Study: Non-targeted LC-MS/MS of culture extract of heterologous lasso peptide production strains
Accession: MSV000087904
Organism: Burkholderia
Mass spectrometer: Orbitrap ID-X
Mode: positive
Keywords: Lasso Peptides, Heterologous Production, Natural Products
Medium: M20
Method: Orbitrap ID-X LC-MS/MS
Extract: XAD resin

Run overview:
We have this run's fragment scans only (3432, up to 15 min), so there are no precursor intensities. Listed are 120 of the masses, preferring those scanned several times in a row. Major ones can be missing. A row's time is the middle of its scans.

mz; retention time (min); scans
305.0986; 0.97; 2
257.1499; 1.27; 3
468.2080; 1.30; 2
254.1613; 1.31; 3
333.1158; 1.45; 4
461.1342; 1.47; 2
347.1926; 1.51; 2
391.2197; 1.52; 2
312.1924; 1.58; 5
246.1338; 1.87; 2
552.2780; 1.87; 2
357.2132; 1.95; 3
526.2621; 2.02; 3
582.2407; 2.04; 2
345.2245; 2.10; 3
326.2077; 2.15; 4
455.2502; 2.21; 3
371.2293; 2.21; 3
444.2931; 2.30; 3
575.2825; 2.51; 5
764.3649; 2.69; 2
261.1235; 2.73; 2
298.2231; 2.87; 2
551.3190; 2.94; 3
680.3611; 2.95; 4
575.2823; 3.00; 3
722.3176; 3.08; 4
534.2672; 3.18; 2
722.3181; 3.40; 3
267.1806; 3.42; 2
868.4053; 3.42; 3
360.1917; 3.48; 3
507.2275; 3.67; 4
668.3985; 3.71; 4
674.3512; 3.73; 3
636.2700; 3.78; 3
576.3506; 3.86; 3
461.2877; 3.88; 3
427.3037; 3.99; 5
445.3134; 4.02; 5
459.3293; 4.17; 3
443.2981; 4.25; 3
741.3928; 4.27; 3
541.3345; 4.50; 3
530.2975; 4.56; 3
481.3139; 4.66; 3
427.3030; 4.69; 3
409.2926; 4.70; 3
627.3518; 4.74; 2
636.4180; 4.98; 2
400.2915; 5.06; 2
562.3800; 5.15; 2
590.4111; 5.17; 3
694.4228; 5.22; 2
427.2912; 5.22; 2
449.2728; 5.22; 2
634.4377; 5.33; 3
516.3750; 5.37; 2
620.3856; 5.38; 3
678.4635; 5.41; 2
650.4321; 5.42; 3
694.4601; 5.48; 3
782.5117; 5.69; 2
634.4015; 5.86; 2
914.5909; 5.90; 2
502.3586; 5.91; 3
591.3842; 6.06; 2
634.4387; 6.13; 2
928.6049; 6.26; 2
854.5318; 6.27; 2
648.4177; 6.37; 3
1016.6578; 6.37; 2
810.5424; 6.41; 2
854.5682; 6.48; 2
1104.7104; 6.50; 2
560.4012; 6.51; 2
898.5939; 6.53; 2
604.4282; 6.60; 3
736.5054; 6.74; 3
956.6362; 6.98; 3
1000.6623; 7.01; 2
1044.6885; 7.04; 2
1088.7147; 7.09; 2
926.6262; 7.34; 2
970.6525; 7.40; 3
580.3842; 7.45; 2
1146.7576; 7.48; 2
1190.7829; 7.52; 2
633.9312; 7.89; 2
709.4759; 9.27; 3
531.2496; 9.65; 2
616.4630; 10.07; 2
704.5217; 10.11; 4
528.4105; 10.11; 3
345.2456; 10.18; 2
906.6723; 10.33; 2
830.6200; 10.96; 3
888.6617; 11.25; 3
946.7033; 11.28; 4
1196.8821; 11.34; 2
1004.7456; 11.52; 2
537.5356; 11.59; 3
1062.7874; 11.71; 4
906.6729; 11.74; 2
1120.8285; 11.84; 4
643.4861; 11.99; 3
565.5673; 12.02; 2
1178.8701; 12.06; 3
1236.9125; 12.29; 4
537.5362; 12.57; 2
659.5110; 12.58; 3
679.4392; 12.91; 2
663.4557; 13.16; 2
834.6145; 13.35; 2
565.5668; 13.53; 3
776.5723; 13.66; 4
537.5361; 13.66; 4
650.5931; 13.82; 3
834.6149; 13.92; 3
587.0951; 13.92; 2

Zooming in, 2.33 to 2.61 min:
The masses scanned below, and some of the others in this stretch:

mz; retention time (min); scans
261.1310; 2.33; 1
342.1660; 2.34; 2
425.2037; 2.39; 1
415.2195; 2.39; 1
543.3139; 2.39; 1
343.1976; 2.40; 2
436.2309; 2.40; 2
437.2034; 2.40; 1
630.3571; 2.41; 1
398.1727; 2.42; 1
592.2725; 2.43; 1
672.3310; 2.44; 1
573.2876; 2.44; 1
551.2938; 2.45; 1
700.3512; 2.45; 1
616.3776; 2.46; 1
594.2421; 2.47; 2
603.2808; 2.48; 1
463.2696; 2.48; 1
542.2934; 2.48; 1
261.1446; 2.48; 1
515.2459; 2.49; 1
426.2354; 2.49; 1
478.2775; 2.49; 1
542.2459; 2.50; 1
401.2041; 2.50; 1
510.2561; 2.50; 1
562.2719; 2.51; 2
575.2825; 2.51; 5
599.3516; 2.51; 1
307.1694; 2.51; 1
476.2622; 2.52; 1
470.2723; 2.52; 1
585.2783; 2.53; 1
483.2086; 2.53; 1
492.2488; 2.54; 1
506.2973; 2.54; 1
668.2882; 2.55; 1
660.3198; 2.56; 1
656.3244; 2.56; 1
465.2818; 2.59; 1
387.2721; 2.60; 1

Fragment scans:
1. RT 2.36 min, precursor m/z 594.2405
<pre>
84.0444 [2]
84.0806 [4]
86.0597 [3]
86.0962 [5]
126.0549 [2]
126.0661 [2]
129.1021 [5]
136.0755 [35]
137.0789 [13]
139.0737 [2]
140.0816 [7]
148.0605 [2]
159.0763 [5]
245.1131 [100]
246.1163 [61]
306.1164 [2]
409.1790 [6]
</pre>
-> By mass alone: 140.0816 C6H10N3O+, 136.0755 C8H10NO+, 129.1021 C6H13N2O+. Commonly read as 136.0755 (tyrosine immonium), though other structures fit.

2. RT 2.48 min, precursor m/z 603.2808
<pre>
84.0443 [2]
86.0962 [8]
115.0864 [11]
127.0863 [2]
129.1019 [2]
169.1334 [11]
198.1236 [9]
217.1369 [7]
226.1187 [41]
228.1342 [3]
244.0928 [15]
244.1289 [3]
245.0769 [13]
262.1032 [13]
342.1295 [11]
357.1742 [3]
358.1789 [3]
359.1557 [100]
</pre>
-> Candidate ion formulas, none certain: C25H43N6O9S+, score 0.14. By mass alone: 169.1334 C9H17N2O+, 115.0864 C5H11N2O+, 86.0962 C5H12N+.

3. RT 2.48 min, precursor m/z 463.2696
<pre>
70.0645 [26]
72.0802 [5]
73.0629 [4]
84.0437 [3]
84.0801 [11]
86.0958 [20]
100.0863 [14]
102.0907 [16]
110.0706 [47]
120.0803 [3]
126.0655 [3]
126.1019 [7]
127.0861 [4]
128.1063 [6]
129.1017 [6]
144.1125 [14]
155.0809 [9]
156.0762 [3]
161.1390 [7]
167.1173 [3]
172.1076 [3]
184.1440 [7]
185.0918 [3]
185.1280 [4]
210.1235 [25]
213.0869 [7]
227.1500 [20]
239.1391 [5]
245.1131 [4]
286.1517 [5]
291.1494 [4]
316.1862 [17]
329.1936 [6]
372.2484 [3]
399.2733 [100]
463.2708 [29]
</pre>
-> Candidate ion formulas, none certain: C19H39N6O5S+, score 0.08. By mass alone: 161.1390 C6H17N4O+, 144.1125 C6H14N3O+, 126.1019 C6H12N3+, 110.0706 C5H8N3+, 100.0863 C4H10N3+, 86.0958 C5H12N+, 84.0801 C5H10N+, 70.0645 C4H8N+. Commonly read as 110.0706 (histidine immonium), 86.0958 (leucine or isoleucine immonium), 70.0645 (proline immonium), though other structures fit.

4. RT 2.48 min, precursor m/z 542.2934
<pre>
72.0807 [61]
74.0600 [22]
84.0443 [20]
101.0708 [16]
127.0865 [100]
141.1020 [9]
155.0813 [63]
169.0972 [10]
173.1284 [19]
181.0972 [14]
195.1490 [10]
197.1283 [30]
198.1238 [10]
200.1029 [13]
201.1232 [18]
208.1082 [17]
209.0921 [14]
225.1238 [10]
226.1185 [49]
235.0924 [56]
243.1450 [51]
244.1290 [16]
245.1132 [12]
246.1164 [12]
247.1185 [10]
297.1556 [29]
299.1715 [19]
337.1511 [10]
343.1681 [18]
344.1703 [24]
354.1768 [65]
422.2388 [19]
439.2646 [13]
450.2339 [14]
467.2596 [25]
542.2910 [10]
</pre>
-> Tentative composition C23H40N7O8+.
Annotated peaks:
  72.0807 C4H10N+
  74.0600 C3H8NO+
  84.0443 C4H6NO+
  101.0708 C4H9N2O+
  127.0865 C6H11N2O+
  141.1020 C7H13N2O+
  155.0813 C7H11N2O2+
  169.0972 C8H13N2O2+
  173.1284 C8H17N2O2+
  181.0972 C9H13N2O2+
  195.1490 C11H19N2O+
  197.1283 C10H17N2O2+
  198.1238 C9H16N3O2+
  200.1029 C8H14N3O3+
  201.1232 C9H17N2O3+
  208.1082 C10H14N3O2+
  209.0921 C10H13N2O3+
  225.1238 C11H17N2O3+
  226.1185 C10H16N3O3+
  235.0924 C8H15N2O6+
  243.1450 C10H19N4O3+
  244.1290 C10H18N3O4+
  245.1132 C10H17N2O5+
  299.1715 C13H23N4O4+
  337.1511 C15H21N4O5+
  344.1703 C16H26NO7+
  354.1768 C15H24N5O5+
  422.2388 C20H32N5O5+
  439.2646 C20H35N6O5+
  450.2339 C21H32N5O6+
  467.2596 C21H35N6O6+
  542.2910 C23H40N7O8+ (precursor)

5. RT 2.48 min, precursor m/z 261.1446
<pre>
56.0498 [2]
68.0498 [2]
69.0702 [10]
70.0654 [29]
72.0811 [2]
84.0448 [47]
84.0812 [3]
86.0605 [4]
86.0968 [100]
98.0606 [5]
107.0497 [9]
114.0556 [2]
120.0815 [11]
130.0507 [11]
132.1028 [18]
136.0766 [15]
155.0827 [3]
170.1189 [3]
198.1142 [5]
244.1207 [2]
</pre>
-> Likely formula C11H20N2O5 ([M+H]+, ion C11H21N2O5+).
Candidates for C11H20N2O5 [M+H]+, with the chance of each:
  24% Glu-Leu, CC(C)CC(NC(=O)C(N)CCC(=O)O)C(=O)O
  6% glutamylisoleucine, CCC(C)C(NC(=O)C(N)CCC(=O)O)C(=O)O
  70% none of these
Annotated peaks:
  69.0702 C5H9+
  70.0654 C4H8N+
  84.0448 C4H6NO+
  86.0968 C5H12N+
  98.0606 C5H8NO+
  107.0497 C7H7O+
  120.0815 C8H10N+
  130.0507 C5H8NO3+
  132.1028 C6H14NO2+
  136.0766 C8H10NO+

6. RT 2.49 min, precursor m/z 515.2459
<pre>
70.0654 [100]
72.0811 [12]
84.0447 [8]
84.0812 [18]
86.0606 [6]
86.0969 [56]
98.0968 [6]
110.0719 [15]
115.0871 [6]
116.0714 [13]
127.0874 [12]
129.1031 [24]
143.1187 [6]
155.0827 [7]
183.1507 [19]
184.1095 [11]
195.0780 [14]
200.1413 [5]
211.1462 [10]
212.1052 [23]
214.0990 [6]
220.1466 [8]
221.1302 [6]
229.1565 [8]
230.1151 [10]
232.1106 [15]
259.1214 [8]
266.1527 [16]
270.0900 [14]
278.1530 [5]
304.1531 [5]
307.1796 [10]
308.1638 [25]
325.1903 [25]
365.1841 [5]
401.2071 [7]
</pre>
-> By mass alone: 115.0871 C5H11N2O+, 98.0968 C6H12N+, 86.0969 C5H12N+, 86.0606 C4H8NO+, 84.0812 C5H10N+, 84.0447 C4H6NO+, 72.0811 C4H10N+, 70.0654 C4H8N+. Commonly read as 86.0969 (leucine or isoleucine immonium), 84.0812 (lysine or pipecolate immonium), 70.0654 (proline immonium), though other structures fit.

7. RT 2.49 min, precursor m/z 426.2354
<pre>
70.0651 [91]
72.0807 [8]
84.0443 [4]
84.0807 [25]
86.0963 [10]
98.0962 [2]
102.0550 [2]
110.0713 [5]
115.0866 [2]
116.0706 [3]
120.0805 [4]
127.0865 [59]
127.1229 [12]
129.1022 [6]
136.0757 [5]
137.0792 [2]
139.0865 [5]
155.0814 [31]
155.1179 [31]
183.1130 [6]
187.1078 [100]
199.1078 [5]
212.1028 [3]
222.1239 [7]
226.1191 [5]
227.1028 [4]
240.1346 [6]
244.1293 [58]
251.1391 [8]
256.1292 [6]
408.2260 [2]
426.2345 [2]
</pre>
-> Likely formula C19H31N5O6 ([M+H]+, ion C19H32N5O6+). Class: Polypeptides.
Annotated peaks:
  70.0651 C4H8N+
  72.0807 C4H10N+
  84.0443 C4H6NO+
  84.0807 C5H10N+
  86.0963 C5H12N+
  110.0713 C5H8N3+
  127.0865 C6H11N2O+
  127.1229 C7H15N2+
  129.1022 C6H13N2O+
  136.0757 C8H10NO+
  139.0865 C7H11N2O+
  155.0814 C7H11N2O2+
  155.1179 C8H15N2O+
  183.1130 C9H15N2O2+
  187.1078 C8H15N2O3+
  199.1078 C9H15N2O3+
  222.1239 C11H16N3O2+
  226.1191 C10H16N3O3+
  227.1028 C10H15N2O4+
  240.1346 C11H18N3O3+
  244.1293 C10H18N3O4+
  251.1391 C13H19N2O3+
  256.1292 C11H18N3O4+
  426.2345 C19H32N5O6+ (precursor)

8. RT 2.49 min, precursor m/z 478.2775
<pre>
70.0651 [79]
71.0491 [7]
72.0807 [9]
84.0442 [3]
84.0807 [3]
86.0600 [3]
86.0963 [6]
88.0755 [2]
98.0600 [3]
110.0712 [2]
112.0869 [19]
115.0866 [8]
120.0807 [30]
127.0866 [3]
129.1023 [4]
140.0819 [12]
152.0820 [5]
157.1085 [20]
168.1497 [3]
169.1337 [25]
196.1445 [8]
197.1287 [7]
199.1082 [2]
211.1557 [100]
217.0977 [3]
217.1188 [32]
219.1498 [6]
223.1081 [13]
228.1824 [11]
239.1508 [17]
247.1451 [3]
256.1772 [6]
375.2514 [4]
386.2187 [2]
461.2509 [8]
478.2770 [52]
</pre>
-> Tentative composition C22H36N7O5+.
Candidates for C22H35N7O5 [M+H]+, with the chance of each:
  15% CC(C)C(NC(=O)C(N)CCCN=C(N)N)C(=O)NCC(=O)NC(Cc1ccccc1)C(=O)O
  85% none of these
Annotated peaks:
  70.0651 C4H8N+
  71.0491 C4H7O+
  72.0807 C4H10N+
  86.0963 C5H12N+
  112.0869 C5H10N3+
  115.0866 C5H11N2O+
  120.0807 C8H10N+
  129.1023 C6H13N2O+
  140.0819 C6H10N3O+
  152.0820 C7H10N3O+
  157.1085 C6H13N4O+
  169.1337 C9H17N2O+
  196.1445 C10H18N3O+
  197.1287 C10H17N2O2+
  211.1557 C10H19N4O+
  219.1498 C13H19N2O+
  223.1081 C11H15N2O3+
  228.1824 C10H22N5O+
  239.1508 C11H19N4O2+
  256.1772 C11H22N5O2+
  461.2509 C22H33N6O5+
  478.2770 C22H36N7O5+ (precursor)

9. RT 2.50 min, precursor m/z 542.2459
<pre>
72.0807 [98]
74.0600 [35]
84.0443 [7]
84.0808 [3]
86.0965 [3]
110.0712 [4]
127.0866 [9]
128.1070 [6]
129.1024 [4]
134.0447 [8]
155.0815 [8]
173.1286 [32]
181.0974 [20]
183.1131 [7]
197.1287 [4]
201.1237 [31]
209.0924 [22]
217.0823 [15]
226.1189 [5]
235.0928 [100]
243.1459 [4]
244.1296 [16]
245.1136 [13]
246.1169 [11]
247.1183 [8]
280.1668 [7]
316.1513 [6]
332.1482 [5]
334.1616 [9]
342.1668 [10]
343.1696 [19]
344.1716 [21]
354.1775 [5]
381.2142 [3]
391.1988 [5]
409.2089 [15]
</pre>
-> Likely formula C23H35N5O10 ([M+H]+, ion C23H36N5O10+). This scan alone may not settle the call.
Annotated peaks:
  72.0807 C4H10N+
  74.0600 C3H8NO+
  84.0443 C4H6NO+
  127.0866 C6H11N2O+
  128.1070 C7H14NO+
  129.1024 C6H13N2O+
  134.0447 C4H8NO4+
  155.0815 C7H11N2O2+
  173.1286 C8H17N2O2+
  181.0974 C9H13N2O2+
  183.1131 C9H15N2O2+
  201.1237 C9H17N2O3+
  209.0924 C10H13N2O3+
  217.0823 C8H13N2O5+
  226.1189 C10H16N3O3+
  235.0928 C8H15N2O6+
  243.1459 C10H19N4O3+
  244.1296 C10H18N3O4+
  245.1136 C10H17N2O5+
  332.1482 C18H22NO5+
  334.1616 C13H24N3O7+
  342.1668 C15H24N3O6+
  354.1775 C15H24N5O5+
  409.2089 C19H29N4O6+

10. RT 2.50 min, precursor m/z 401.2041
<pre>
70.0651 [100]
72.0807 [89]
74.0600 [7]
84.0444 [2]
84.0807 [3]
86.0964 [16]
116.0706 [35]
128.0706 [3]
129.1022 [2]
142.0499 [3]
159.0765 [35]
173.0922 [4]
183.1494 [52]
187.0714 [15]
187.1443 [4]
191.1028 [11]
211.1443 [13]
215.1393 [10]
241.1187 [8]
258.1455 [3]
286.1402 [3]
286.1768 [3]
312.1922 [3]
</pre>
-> Likely formula C17H28N4O7 ([M+H]+, ion C17H29N4O7+).
Annotated peaks:
  70.0651 C4H8N+
  72.0807 C4H10N+
  74.0600 C3H8NO+
  86.0964 C5H12N+
  116.0706 C5H10NO2+
  159.0765 C6H11N2O3+
  183.1494 C10H19N2O+
  187.0714 C7H11N2O4+
  187.1443 C9H19N2O2+
  191.1028 C7H15N2O4+
  211.1443 C11H19N2O2+
  215.1393 C10H19N2O3+
  241.1187 C11H17N2O4+

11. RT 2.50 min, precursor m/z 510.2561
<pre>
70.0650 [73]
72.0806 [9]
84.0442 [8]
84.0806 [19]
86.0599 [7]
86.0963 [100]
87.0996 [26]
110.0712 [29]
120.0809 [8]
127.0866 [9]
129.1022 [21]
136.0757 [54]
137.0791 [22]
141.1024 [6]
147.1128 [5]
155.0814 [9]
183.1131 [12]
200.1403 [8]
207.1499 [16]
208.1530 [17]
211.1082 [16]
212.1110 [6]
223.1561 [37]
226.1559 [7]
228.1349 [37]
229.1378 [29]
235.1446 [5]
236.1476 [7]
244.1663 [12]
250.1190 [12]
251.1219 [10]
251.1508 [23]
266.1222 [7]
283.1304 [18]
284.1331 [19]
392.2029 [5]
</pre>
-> By mass alone: 155.0814 C7H11N2O2+, 147.1128 C6H15N2O2+, 141.1024 C7H13N2O+, 136.0757 C8H10NO+, 129.1022 C6H13N2O+, 127.0866 C6H11N2O+, 120.0809 C8H10N+, 110.0712 C5H8N3+, 86.0963 C5H12N+, 86.0599 C4H8NO+, 84.0806 C5H10N+, 84.0442 C4H6NO+, 72.0806 C4H10N+, 70.0650 C4H8N+. Commonly read as 136.0757 (tyrosine immonium), 110.0712 (histidine immonium), 86.0963 (leucine or isoleucine immonium), though other structures fit.

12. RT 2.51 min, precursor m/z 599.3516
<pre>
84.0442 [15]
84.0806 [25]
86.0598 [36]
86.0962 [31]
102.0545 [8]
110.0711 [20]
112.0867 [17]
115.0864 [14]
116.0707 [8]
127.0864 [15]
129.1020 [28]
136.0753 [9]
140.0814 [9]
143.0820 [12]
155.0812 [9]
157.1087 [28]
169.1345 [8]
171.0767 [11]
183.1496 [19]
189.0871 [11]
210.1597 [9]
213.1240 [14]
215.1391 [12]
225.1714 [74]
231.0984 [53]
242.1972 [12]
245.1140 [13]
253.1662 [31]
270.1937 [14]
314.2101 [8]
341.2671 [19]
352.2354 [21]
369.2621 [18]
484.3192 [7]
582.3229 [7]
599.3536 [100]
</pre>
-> Candidate ion formulas, none certain: C26H47N8O8+, score 0.11. By mass alone: 171.0767 C7H11N2O3+, 140.0814 C6H10N3O+, 127.0864 C6H11N2O+, 116.0707 C5H10NO2+, 115.0864 C5H11N2O+, 112.0867 C5H10N3+, 110.0711 C5H8N3+, 102.0545 C4H8NO2+, 86.0962 C5H12N+, 86.0598 C4H8NO+, 84.0806 C5H10N+, 84.0442 C4H6NO+. Commonly read as 110.0711 (histidine immonium), 86.0962 (leucine or isoleucine immonium), 84.0806 (lysine or pipecolate immonium), though other structures fit.

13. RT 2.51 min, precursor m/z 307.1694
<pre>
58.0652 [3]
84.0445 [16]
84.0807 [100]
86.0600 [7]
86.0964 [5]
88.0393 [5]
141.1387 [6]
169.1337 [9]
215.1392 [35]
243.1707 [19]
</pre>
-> Candidate ion formulas, none certain: C13H27N2O4S+, score 0.73. Top candidate: [M+H]+ of C13H26N2O4S. Under C13H27N2O4S+: peaks explained: 243.1707 C12H23N2O3+, 215.1392 C10H19N2O3+, 169.1337 C9H17N2O+, 141.1387 C8H17N2+, 88.0393 C3H6NO2+, 86.0964 C5H12N+, 86.0600 C4H8NO+, 84.0807 C5H10N+, 84.0445 C4H6NO+.

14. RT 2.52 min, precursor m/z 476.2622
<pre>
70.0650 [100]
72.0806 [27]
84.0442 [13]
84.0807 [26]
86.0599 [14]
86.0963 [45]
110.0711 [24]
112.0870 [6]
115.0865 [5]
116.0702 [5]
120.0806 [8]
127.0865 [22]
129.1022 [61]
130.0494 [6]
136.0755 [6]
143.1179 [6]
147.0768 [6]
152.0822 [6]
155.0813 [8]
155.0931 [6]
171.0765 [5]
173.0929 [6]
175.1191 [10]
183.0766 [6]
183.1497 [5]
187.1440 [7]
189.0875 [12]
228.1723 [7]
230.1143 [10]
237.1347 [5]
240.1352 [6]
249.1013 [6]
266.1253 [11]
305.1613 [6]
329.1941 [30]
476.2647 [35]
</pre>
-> By mass alone: 155.0813 C7H11N2O2+, 147.0768 C5H11N2O3+, 143.1179 C7H15N2O+, 136.0755 C8H10NO+, 130.0494 C5H8NO3+, 129.1022 C6H13N2O+, 127.0865 C6H11N2O+, 120.0806 C8H10N+, 115.0865 C5H11N2O+, 112.0870 C5H10N3+, 110.0711 C5H8N3+, 86.0963 C5H12N+, 86.0599 C4H8NO+, 84.0807 C5H10N+, 84.0442 C4H6NO+, 72.0806 C4H10N+, 70.0650 C4H8N+. Commonly read as 110.0711 (histidine immonium), 86.0963 (leucine or isoleucine immonium), 84.0807 (lysine or pipecolate immonium), though other structures fit.

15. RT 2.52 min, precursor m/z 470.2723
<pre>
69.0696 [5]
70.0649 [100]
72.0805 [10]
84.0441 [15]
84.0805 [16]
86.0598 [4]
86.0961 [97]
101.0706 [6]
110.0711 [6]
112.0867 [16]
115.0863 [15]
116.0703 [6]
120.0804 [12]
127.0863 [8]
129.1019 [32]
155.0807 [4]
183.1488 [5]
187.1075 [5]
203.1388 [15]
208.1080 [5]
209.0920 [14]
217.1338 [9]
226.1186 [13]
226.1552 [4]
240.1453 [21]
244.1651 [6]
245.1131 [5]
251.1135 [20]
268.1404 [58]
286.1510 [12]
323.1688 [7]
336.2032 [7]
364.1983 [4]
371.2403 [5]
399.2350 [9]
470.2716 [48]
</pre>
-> Likely formula C20H35N7O6 ([M+H]+, ion C20H36N7O6+).
Annotated peaks:
  69.0696 C5H9+
  70.0649 C4H8N+
  72.0805 C4H10N+
  84.0441 C4H6NO+
  84.0805 C5H10N+
  86.0961 C5H12N+
  101.0706 C4H9N2O+
  110.0711 C5H8N3+
  112.0867 C5H10N3+
  115.0863 C5H11N2O+
  116.0703 C5H10NO2+
  120.0804 C8H10N+
  127.0863 C6H11N2O+
  129.1019 C6H13N2O+
  183.1488 C10H19N2O+
  187.1075 C8H15N2O3+
  203.1388 C9H19N2O3+
  208.1080 C10H14N3O2+
  209.0920 C10H13N2O3+
  217.1338 C13H17N2O+
  226.1186 C10H16N3O3+
  226.1552 C11H20N3O2+
  240.1453 C10H18N5O2+
  244.1651 C11H22N3O3+
  245.1131 C10H17N2O5+
  251.1135 C11H15N4O3+
  268.1404 C11H18N5O3+
  286.1510 C11H20N5O4+
  336.2032 C16H26N5O3+
  364.1983 C17H26N5O4+
  371.2403 C16H31N6O4+
  399.2350 C17H31N6O5+
  470.2716 C20H36N7O6+ (precursor)

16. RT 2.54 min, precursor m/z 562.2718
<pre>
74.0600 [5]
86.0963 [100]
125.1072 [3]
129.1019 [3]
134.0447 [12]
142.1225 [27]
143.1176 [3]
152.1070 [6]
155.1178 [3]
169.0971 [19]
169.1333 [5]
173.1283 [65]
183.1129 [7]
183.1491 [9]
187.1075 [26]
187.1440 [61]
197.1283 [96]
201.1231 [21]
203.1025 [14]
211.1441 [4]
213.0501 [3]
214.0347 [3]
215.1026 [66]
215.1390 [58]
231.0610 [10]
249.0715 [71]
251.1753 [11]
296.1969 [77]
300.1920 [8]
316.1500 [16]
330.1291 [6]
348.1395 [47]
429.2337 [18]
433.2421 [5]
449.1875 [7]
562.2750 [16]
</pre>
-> Likely formula C23H39N5O11 ([M+H]+, ion C23H40N5O11+). Class: Carboxylic acids and derivatives.
Annotated peaks:
  74.0600 C3H8NO+
  86.0963 C5H12N+
  134.0447 C4H8NO4+
  142.1225 C8H16NO+
  152.1070 C9H14NO+
  169.0971 C8H13N2O2+
  169.1333 C9H17N2O+
  173.1283 C8H17N2O2+
  183.1129 C9H15N2O2+
  183.1491 C10H19N2O+
  187.1075 C8H15N2O3+
  187.1440 C9H19N2O2+
  197.1283 C10H17N2O2+
  201.1231 C9H17N2O3+
  203.1025 C8H15N2O4+
  215.1026 C9H15N2O4+
  215.1390 C10H19N2O3+
  231.0610 C8H11N2O6+
  249.0715 C8H13N2O7+
  251.1753 C14H23N2O2+
  296.1969 C15H26N3O3+
  300.1920 C14H26N3O4+
  316.1500 C13H22N3O6+
  330.1291 C13H20N3O7+
  348.1395 C13H22N3O8+
  449.1875 C17H29N4O10+
  562.2750 C23H40N5O11+ (precursor)

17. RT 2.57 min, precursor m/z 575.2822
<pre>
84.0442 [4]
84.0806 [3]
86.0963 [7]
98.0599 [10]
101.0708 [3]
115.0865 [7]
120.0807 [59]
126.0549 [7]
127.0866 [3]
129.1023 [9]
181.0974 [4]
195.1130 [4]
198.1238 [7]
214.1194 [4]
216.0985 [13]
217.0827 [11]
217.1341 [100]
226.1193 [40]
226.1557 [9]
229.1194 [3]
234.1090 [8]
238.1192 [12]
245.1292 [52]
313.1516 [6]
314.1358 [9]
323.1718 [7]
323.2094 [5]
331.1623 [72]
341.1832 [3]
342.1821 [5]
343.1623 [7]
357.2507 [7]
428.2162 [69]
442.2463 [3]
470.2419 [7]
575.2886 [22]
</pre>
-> [M+H]+ of C27H38N6O8; probably NC(=O)CCC(NC(=O)C1CCCN1C(=O)C1CCCN1C(=O)C(N)Cc1ccccc1)C(=O)NC(CO)C(=O)O or a near isomer.
Annotated peaks:
  84.0442 C4H6NO+
  86.0963 C5H12N+
  98.0599 C5H8NO+
  115.0865 C5H11N2O+
  120.0807 C8H10N+
  126.0549 C6H8NO2+
  129.1023 C6H13N2O+
  195.1130 C10H15N2O2+
  198.1238 C9H16N3O2+
  214.1194 C9H16N3O3+
  216.0985 C8H14N3O4+
  217.1341 C13H17N2O+
  226.1193 C10H16N3O3+
  226.1557 C11H20N3O2+
  234.1090 C8H16N3O5+
  238.1192 C11H16N3O3+
  245.1292 C14H17N2O2+
  323.1718 C15H23N4O4+
  342.1821 C19H24N3O3+
  575.2886 C27H39N6O8+ (precursor)

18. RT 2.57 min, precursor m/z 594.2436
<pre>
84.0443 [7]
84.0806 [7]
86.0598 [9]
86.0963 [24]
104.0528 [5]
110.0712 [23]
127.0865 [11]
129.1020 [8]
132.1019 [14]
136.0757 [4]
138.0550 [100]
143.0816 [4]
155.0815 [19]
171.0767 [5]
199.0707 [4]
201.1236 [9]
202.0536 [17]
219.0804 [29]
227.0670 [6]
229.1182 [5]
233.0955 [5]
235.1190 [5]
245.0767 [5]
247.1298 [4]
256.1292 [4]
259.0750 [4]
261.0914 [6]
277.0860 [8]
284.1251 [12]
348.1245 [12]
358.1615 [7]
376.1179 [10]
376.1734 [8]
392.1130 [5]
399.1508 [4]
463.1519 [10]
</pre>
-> Likely formula C23H39N5O11S ([M+H]+, ion C23H40N5O11S+).
Annotated peaks:
  84.0443 C4H6NO+
  84.0806 C5H10N+
  86.0598 C4H8NO+
  86.0963 C5H12N+
  104.0528 C4H10NS+
  110.0712 C5H8N3+
  127.0865 C6H11N2O+
  129.1020 C6H13N2O+
  132.1019 C6H14NO2+
  136.0757 C8H10NO+
  138.0550 C7H8NO2+
  155.0815 C7H11N2O2+
  171.0767 C7H11N2O3+
  199.0707 C8H11N2O4+
  201.1236 C9H17N2O3+
  202.0536 C8H12NO3S+
  227.0670 C9H11N2O5+
  229.1182 C10H17N2O4+
  235.1190 C11H15N4O2+
  245.0767 C9H13N2O6+
  247.1298 C10H19N2O5+
  256.1292 C11H18N3O4+
  348.1245 C9H22N3O11+
  358.1615 C15H24N3O7+
  376.1179 C14H22N3O7S+
  376.1734 C12H30N3O8S+
  392.1130 C14H22N3O8S+
  399.1508 C16H23N4O8+

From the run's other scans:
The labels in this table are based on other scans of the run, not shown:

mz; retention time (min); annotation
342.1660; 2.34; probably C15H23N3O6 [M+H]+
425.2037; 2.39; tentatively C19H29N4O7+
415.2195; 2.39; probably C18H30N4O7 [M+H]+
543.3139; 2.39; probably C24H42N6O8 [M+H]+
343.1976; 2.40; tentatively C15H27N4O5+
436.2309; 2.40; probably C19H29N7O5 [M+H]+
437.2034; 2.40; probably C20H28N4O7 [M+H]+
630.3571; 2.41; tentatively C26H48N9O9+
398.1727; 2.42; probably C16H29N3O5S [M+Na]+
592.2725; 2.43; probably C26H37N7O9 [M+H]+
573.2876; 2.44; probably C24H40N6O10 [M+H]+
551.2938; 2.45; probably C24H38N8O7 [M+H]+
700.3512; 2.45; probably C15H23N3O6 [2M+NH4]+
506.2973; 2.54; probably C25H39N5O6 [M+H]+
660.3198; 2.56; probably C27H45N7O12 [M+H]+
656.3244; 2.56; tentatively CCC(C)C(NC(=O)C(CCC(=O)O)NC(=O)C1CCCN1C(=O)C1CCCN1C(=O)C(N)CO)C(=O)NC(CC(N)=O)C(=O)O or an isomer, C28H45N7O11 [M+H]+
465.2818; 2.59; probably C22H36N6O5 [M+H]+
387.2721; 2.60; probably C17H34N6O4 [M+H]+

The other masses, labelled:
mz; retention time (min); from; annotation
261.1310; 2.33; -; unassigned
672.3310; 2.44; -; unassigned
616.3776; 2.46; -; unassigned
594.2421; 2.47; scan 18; probably C23H39N5O11S [M+H]+
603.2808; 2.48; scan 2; unassigned
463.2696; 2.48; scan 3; unassigned
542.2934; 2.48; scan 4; tentatively C23H40N7O8+
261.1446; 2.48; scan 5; probably C11H20N2O5 [M+H]+
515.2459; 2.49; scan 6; unassigned
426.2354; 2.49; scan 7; probably C19H31N5O6 [M+H]+
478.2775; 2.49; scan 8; tentatively C22H36N7O5+
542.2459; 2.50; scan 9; probably C23H35N5O10 [M+H]+
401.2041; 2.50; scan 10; probably C17H28N4O7 [M+H]+
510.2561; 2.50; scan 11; unassigned
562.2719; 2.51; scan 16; probably C23H39N5O11 [M+H]+
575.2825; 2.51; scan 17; likely NC(=O)CCC(NC(=O)C1CCCN1C(=O)C1CCCN1C(=O)C(N)Cc1ccccc1)C(=O)NC(CO)C(=O)O or an isomer, C27H38N6O8 [M+H]+
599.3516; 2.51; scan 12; unassigned
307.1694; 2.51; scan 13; unassigned
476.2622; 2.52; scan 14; unassigned
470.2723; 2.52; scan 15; probably C20H35N7O6 [M+H]+
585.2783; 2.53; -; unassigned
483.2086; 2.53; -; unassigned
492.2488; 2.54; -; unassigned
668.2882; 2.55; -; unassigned